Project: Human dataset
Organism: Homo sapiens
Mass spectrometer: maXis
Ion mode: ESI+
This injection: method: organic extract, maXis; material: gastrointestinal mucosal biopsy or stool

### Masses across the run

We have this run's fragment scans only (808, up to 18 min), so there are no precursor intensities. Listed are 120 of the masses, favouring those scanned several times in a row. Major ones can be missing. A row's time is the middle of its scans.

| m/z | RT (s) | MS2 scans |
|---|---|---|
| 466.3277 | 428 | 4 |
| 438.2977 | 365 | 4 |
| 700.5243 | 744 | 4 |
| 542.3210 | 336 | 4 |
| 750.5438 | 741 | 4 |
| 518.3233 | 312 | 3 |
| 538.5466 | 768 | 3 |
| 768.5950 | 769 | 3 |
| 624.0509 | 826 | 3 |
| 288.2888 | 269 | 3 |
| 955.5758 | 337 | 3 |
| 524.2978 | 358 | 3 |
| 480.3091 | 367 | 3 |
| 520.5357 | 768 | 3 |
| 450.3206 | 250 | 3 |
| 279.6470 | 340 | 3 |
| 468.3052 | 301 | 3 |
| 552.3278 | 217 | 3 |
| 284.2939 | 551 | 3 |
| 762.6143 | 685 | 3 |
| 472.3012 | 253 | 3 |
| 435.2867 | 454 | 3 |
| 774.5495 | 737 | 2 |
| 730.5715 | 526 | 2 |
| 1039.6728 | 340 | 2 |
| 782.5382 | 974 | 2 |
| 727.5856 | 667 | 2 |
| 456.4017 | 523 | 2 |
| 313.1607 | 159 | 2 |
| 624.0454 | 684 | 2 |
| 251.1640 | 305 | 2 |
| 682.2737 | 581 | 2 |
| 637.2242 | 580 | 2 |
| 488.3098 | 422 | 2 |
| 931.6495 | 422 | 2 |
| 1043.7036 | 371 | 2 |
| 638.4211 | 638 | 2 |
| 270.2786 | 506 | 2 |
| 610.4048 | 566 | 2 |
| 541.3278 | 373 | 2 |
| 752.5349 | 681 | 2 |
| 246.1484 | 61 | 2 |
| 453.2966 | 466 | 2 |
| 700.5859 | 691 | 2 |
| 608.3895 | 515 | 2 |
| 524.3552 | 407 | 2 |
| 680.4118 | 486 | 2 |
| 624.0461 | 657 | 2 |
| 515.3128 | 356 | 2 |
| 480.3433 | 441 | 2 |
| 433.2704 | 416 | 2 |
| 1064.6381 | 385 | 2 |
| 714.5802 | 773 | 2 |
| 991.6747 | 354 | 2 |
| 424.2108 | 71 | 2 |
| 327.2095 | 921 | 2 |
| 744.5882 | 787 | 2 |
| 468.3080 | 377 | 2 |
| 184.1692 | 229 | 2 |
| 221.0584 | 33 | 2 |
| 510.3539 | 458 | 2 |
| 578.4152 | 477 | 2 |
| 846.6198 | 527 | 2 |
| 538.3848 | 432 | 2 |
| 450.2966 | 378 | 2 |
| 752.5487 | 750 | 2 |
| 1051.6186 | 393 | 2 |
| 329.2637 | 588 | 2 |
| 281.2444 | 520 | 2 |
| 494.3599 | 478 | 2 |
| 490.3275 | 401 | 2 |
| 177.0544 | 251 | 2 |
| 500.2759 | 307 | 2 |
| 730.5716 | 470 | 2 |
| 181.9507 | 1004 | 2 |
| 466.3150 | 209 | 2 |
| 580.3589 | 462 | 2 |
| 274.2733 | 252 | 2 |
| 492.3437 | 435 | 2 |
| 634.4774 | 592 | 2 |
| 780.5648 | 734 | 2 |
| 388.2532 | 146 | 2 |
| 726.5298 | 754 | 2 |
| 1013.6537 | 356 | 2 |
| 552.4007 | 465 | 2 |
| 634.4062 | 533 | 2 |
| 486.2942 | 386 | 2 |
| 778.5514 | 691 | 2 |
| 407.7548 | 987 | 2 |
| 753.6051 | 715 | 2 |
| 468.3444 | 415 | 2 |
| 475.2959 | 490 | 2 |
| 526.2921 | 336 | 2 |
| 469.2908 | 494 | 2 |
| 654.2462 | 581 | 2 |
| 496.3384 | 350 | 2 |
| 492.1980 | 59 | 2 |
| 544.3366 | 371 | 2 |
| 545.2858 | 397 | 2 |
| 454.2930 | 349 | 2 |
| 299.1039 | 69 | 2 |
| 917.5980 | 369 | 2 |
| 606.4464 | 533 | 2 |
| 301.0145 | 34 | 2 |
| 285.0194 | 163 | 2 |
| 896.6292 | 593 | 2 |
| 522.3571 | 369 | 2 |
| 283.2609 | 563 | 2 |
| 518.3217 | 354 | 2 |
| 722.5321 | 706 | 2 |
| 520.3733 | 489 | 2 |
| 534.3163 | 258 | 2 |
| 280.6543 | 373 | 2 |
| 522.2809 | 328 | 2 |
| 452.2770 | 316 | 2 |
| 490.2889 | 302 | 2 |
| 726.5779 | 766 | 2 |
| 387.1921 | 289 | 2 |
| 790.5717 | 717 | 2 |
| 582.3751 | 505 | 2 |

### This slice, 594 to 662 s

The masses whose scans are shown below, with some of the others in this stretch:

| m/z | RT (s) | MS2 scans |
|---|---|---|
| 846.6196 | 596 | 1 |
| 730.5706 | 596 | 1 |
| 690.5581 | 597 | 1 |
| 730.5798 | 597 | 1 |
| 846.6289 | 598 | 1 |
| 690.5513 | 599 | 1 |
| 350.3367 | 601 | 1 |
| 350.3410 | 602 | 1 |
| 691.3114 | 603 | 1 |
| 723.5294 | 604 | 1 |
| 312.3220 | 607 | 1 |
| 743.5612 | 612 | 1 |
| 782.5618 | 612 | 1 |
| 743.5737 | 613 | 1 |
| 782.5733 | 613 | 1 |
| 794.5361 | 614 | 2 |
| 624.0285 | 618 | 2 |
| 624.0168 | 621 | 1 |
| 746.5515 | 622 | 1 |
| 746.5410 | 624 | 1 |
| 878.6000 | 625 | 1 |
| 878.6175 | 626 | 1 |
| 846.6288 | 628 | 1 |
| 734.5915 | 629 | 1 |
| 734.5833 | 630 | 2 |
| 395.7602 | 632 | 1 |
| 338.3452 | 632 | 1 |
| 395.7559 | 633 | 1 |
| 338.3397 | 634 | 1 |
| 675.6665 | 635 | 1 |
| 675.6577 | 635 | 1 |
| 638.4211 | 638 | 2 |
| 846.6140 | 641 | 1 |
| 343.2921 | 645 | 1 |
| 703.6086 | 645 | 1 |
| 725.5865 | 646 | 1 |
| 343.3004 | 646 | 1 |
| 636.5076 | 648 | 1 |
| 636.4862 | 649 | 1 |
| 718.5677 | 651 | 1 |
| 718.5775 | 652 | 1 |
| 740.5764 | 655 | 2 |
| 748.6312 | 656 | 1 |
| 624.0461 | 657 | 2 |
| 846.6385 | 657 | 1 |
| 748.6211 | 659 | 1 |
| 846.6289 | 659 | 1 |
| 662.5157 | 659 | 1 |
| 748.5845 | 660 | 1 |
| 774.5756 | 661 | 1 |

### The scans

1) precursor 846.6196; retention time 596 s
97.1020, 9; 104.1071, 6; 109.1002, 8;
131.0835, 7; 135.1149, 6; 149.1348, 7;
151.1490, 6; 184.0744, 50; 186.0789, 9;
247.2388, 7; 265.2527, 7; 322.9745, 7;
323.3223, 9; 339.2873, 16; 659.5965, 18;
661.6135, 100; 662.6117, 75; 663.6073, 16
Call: phosphatidylserine; PS 40:1; C46H88NO10P; [M+H]+.
Assigned peaks:
- m/z 97.1020 C7H13+
- m/z 109.1002 C8H13+
- m/z 135.1149 C10H15+
- m/z 265.2527 C18H33O+
- m/z 339.2873 C21H39O3+
- m/z 659.5965 C43H79O4+ (loss of C3H10NO6P)
- m/z 661.6135 C43H81O4+ (loss of C3H8NO6P)
- m/z 663.6073 C39H84O5P+ (loss of C7H5NO5)

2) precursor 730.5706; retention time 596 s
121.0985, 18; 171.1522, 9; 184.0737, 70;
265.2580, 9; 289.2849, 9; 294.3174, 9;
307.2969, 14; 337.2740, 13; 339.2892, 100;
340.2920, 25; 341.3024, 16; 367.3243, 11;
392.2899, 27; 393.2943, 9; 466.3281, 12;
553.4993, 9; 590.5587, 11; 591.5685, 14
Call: Ion formula C41H81NO7P+; adduct and structure open. (p = 0.97).
Assigned peaks:
- m/z 307.2969 C21H39O+
- m/z 337.2740 C21H37O3+
- m/z 339.2892 C21H39O3+
- m/z 341.3024 C21H41O3+
- m/z 466.3281 C23H49NO6P+
- m/z 553.4993 C38H65O2+
- m/z 590.5587 C35H77NO3P+ (loss of C6H4O4)
- m/z 591.5685 C39H75O3+ (loss of C2H6NO4P)

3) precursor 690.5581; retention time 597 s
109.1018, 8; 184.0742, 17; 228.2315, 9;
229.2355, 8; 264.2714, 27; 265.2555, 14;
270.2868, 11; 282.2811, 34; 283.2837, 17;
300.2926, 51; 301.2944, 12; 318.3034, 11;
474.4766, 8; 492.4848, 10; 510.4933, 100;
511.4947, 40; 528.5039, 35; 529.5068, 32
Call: Mass differences fit C6H10O5 to 528.5039, C6H12O6 to 510.4933. Low-mass fragments fit 109.1018 C8H13+. No confident formula. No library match.

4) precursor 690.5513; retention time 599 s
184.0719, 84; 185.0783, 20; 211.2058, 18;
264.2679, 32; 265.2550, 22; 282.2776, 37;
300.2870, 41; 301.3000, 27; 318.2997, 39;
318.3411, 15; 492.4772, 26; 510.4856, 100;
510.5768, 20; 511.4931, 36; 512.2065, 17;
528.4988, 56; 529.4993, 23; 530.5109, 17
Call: Mass differences fit C6H10O5 to 528.4988, C6H12O6 to 510.4856. No confident formula. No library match.

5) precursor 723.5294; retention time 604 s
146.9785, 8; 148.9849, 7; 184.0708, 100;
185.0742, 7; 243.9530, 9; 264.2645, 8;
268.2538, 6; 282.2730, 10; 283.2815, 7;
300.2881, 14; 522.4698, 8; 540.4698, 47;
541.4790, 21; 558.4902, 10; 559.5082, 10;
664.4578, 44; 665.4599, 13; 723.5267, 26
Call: Tentatively the lipid PC 29:1;O (C37H72NO9P, [M+NH4]+). (p = 0.56).
Assigned peaks:
- m/z 300.2881 C18H38NO2+
- m/z 723.5267 C37H76N2O9P+ precursor

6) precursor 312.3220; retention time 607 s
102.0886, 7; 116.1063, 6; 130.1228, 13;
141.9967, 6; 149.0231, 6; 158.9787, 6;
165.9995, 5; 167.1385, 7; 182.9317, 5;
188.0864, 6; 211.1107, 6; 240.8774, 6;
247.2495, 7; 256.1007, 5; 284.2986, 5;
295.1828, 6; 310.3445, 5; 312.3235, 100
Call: No confident formula. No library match.

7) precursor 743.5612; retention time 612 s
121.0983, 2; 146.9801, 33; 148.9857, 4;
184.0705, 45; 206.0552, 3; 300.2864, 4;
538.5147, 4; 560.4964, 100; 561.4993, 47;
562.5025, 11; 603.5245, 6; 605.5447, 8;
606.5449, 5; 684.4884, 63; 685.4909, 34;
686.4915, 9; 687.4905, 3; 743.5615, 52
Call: Likely the lipid SM 34:0;O3 (C39H81N2O7P, [M+Na]+). (p = 0.85).
Assigned peaks:
- m/z 300.2864 C18H38NO2+
- m/z 538.5147 C34H68NO3+
- m/z 684.4884 C36H72NNaO7P+ (loss of C3H9N)
- m/z 685.4909 C35H71N2NaO7P+ (loss of C4H10)
- m/z 743.5615 C39H81N2NaO7P+ precursor

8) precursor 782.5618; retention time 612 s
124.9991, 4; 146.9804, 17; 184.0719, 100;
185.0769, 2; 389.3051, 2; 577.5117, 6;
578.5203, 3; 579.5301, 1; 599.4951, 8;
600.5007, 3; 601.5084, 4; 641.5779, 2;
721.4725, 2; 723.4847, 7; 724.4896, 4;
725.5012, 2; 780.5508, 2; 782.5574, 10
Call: Ion formula C42H82NNaO8P+; adduct and structure open. (p = 0.97).
Assigned peaks:
- m/z 146.9804 C2H5NaO4P+
- m/z 723.4847 C39H73NaO8P+ (loss of C3H9N)

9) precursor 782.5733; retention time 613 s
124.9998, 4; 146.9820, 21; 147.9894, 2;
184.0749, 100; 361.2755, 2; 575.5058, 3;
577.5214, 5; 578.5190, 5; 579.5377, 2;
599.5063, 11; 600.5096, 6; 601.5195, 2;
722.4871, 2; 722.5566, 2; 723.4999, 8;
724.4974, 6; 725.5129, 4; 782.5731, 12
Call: Ion formula C42H82NNaO8P+; adduct and structure open. (p = 0.97). Class: Glycerophospholipids.
Assigned peaks:
- m/z 146.9820 C2H5NaO4P+
- m/z 599.5063 C34H73NaO4P+ (loss of C8H9NO4)

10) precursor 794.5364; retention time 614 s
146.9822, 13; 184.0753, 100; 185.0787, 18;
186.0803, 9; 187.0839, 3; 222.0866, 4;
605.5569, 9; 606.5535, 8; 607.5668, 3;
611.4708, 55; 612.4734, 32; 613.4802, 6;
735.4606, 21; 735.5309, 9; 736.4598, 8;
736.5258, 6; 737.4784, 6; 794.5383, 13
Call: Tentatively the lipid PC 36:6;O (C44H76NO9P, [M+H]+). A better scan would help confirm this. (p = 0.69).
Assigned peaks:
- m/z 146.9822 C4H4O4P+
- m/z 735.4606 C41H68O9P+ (loss of C3H9N)
- m/z 735.5309 C43H76O7P+ (loss of CHNO2)
- m/z 736.5258 C42H75NO7P+ (loss of C2H2O2)
- m/z 794.5383 C44H77NO9P+ precursor

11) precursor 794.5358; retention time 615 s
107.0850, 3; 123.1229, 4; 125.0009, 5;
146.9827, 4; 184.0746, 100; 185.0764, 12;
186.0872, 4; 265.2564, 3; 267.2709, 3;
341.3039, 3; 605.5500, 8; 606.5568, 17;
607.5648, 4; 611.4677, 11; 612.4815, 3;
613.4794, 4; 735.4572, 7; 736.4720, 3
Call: Tentatively the lipid PC 36:6;O (C44H76NO9P, [M+H]+). A better scan would help confirm this. (p = 0.64).
Assigned peaks:
- m/z 146.9827 C4H4O4P+
- m/z 186.0872 C5H17NO4P+
- m/z 606.5568 C42H72NO+ (loss of C2H5O8P)
- m/z 735.4572 C41H68O9P+ (loss of C3H9N)

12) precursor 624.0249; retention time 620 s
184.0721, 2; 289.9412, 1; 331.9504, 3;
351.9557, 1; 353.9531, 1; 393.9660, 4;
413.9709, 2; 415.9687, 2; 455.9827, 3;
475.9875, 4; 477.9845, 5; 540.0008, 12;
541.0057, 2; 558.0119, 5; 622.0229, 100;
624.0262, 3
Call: Likely inorganic or metal-containing ion. A better scan would help confirm this. (p = 0.63)

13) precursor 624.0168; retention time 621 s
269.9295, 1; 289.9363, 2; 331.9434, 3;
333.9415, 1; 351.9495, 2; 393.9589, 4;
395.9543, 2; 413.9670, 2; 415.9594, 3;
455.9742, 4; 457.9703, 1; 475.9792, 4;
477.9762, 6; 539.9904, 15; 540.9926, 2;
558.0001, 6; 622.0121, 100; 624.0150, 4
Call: Likely inorganic or metal-containing ion. (p = 0.80)

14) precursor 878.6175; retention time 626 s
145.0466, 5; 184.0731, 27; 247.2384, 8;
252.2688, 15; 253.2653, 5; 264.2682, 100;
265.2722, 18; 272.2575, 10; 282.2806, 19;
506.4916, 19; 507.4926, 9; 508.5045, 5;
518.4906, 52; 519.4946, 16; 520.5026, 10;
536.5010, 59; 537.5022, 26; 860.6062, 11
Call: Tentatively the lipid Hex2Cer 34:1;O3 (C46H87NO14, [M+H]+). (p = 0.86).
Assigned peaks:
- m/z 252.2688 C17H34N+
- m/z 264.2682 C18H34N+
- m/z 272.2575 C16H34NO2+
- m/z 506.4916 C33H64NO2+
- m/z 508.5045 C33H66NO2+
- m/z 518.4906 C34H64NO2+
- m/z 520.5026 C34H66NO2+
- m/z 536.5010 C34H66NO3+
- m/z 860.6062 C46H86NO13+ (loss of H2O)

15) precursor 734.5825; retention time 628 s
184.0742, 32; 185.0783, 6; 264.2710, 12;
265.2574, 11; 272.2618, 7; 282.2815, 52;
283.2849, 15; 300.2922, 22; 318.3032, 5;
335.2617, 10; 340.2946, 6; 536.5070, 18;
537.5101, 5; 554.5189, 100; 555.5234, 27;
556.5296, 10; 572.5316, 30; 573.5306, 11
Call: Mass differences fit C6H10O5 to 572.5316, C6H12O6 to 554.5189. No confident formula. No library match.

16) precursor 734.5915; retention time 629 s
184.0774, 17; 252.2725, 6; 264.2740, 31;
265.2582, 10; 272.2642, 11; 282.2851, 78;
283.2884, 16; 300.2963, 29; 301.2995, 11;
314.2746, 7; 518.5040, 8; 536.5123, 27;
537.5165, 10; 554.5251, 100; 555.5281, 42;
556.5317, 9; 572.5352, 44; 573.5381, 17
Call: Mass differences fit C6H10O5 to 572.5352, C6H12O6 to 554.5251. No confident formula. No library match.

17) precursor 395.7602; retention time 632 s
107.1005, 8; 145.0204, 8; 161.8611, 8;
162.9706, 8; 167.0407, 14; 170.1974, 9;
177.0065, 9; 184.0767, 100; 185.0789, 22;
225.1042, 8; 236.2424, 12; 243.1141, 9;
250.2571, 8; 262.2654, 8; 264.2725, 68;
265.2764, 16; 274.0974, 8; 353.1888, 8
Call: No confident formula. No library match.

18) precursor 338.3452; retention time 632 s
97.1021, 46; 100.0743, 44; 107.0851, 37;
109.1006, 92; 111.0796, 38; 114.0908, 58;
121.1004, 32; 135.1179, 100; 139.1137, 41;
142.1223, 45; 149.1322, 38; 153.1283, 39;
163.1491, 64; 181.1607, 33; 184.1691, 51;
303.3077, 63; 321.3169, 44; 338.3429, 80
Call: Mass differences fit NH3 to 321.3169, H2O + NH3 to 303.3077. Low-mass fragments fit 121.1004 C9H13+, 109.1006 C8H13+, 107.0851 C8H11+. No confident formula. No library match.

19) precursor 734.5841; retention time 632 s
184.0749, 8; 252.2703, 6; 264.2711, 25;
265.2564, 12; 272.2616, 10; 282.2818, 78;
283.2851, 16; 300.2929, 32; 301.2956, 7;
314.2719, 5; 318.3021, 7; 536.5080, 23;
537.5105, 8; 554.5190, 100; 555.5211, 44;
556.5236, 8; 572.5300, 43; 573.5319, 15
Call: Mass differences fit C6H10O5 to 572.5300, C6H12O6 to 554.5190. No confident formula. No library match.

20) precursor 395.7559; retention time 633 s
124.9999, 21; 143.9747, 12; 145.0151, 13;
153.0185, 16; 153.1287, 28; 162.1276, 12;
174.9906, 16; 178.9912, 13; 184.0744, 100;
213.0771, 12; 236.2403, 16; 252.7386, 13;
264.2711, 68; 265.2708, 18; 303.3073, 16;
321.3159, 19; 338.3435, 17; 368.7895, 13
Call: Low-mass fragments fit 162.1276 C11H16N+. No confident formula. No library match.

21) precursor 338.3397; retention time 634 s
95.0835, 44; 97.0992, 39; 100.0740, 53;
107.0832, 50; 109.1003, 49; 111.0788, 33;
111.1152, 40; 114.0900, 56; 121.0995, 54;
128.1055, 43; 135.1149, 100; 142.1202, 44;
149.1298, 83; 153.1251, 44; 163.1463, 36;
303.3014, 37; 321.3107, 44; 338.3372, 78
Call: Ion formula C22H44NO+; adduct and structure open. A better scan would help confirm this. Some main peaks are unassigned, so the spectrum may be mixed.

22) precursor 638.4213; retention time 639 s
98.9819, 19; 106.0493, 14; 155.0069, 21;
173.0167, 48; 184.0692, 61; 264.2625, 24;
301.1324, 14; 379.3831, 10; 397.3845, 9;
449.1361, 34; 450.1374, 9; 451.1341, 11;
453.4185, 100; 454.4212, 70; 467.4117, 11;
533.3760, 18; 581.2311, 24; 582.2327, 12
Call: Low-mass fragments fit 106.0493 C3H8NO3+. No confident formula. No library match.

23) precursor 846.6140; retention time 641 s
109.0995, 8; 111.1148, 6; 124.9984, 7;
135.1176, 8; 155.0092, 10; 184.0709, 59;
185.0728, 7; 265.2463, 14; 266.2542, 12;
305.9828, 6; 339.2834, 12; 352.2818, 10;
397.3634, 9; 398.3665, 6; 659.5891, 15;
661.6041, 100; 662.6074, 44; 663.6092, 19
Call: C46H89NO10P+; most likely C46H88NO10P as [M+H]+. No structure assigned. (p = 0.94). Class: Glycerophospholipids.
Assigned peaks:
- m/z 109.0995 C8H13+
- m/z 124.9984 C2H6O4P+
- m/z 155.0092 C3H8O5P+
- m/z 352.2818 C21H38NO3+
- m/z 397.3634 C25H49O3+

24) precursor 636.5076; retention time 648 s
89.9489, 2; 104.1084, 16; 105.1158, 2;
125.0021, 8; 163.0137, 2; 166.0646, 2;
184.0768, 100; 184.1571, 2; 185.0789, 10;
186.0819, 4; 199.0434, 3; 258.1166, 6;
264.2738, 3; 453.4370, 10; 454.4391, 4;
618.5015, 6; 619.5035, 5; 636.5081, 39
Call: Best ion formula, uncertain: C33H71N3O6P+.

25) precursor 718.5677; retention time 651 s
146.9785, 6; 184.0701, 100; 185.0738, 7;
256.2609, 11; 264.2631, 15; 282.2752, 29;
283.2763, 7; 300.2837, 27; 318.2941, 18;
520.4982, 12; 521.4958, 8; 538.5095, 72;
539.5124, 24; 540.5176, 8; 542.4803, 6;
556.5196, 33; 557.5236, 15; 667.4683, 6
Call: Best ion formula, uncertain: C40H81NO7P+. A better scan would help confirm this.

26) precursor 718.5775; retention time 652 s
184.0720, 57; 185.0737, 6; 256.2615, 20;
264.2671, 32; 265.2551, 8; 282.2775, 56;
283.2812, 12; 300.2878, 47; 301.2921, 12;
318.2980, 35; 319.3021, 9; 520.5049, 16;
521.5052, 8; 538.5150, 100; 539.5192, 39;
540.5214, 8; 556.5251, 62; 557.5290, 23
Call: Mass differences fit C6H10O5 to 556.5251, C6H12O6 to 538.5150. No confident formula. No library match.

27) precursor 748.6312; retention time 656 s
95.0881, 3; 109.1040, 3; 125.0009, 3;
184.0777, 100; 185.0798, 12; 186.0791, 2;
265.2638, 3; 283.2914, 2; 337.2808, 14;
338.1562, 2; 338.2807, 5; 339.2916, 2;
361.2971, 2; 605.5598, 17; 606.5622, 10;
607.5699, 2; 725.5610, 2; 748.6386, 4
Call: Best ion formula, uncertain: C41H87N3O6P+.

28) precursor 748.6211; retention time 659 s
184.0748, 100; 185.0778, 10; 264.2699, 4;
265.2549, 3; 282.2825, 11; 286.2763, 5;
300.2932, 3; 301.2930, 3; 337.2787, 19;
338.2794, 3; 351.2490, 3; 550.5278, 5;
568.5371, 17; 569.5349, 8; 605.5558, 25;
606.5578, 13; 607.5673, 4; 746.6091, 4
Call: C42H87NO7P+; most likely C42H86NO7P as [M+H]+. No structure assigned. (p = 0.97). Class: Glycerophospholipids.
Assigned peaks:
- m/z 605.5558 C36H78O4P+ (loss of C6H9NO3)
- m/z 606.5578 C35H77NO4P+ (loss of C7H10O3)
- m/z 607.5673 C39H75O4+

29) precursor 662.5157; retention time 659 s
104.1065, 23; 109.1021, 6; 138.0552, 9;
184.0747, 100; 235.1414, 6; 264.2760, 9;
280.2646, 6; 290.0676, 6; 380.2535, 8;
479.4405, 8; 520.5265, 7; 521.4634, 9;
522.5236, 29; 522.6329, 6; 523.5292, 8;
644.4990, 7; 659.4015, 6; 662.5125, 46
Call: Low-mass fragments fit 138.0552 C7H8NO2+, 104.1065 C5H14NO+. No confident formula. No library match.

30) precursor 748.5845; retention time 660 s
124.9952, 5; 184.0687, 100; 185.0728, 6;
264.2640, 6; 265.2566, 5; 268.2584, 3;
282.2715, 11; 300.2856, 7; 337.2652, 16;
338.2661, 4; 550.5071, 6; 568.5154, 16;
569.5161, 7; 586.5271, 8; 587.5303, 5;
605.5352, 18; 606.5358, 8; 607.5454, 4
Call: Ion formula C41H83NO8P+; adduct and structure open. Some main peaks are unassigned, so the spectrum may be mixed.

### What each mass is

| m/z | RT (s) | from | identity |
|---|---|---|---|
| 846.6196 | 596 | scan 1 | PS 40:1, C46H88NO10P [M+H]+ |
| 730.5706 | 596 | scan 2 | C41H81NO7P+ |
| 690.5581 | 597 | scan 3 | unlabelled |
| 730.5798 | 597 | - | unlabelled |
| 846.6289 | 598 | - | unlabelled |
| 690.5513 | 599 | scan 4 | unlabelled |
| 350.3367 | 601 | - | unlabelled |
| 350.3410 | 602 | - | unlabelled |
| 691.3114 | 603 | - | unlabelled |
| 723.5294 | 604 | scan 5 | tentatively PC 29:1;O, C37H72NO9P [M+NH4]+ |
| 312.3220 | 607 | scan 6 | unlabelled |
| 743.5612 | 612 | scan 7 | likely SM 34:0;O3, C39H81N2O7P [M+Na]+ |
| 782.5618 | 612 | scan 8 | C42H82NNaO8P+ |
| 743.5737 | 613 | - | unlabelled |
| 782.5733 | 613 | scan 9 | C42H82NNaO8P+ |
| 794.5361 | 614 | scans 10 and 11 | tentatively PC 36:6;O, C44H76NO9P [M+H]+ |
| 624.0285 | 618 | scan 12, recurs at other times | probably an inorganic or metal-containing ion (perhaps background, or a peak's tail) |
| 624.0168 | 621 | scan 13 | probably an inorganic or metal-containing ion |
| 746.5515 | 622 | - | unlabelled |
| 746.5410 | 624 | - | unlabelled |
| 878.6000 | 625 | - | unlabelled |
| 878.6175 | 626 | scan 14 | tentatively Hex2Cer 34:1;O3, C46H87NO14 [M+H]+ |
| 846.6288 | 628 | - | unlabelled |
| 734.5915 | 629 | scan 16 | unlabelled |
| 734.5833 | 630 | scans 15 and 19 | unlabelled |
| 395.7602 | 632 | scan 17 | unlabelled |
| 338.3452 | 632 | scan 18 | unlabelled |
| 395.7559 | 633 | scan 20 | unlabelled |
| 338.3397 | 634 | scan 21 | probably C22H44NO+ (the spectrum may be mixed) |
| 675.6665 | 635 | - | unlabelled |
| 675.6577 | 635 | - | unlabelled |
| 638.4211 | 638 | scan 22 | unlabelled |
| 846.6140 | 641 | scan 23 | probably C46H88NO10P [M+H]+ |
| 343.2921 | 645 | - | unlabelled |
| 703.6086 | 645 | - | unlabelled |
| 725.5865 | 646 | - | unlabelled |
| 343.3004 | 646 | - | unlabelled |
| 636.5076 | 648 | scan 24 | tentatively C33H71N3O6P+ |
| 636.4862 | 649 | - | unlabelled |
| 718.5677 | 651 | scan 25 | tentatively C40H81NO7P+ |
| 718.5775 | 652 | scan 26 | unlabelled |
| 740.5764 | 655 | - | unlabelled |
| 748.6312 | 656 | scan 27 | tentatively C41H87N3O6P+ |
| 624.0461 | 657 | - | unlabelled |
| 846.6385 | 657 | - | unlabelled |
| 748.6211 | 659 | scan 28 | probably C42H86NO7P [M+H]+ |
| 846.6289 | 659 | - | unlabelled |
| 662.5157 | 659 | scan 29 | unlabelled |
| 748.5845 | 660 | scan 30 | probably C41H83NO8P+ (the spectrum may be mixed) |
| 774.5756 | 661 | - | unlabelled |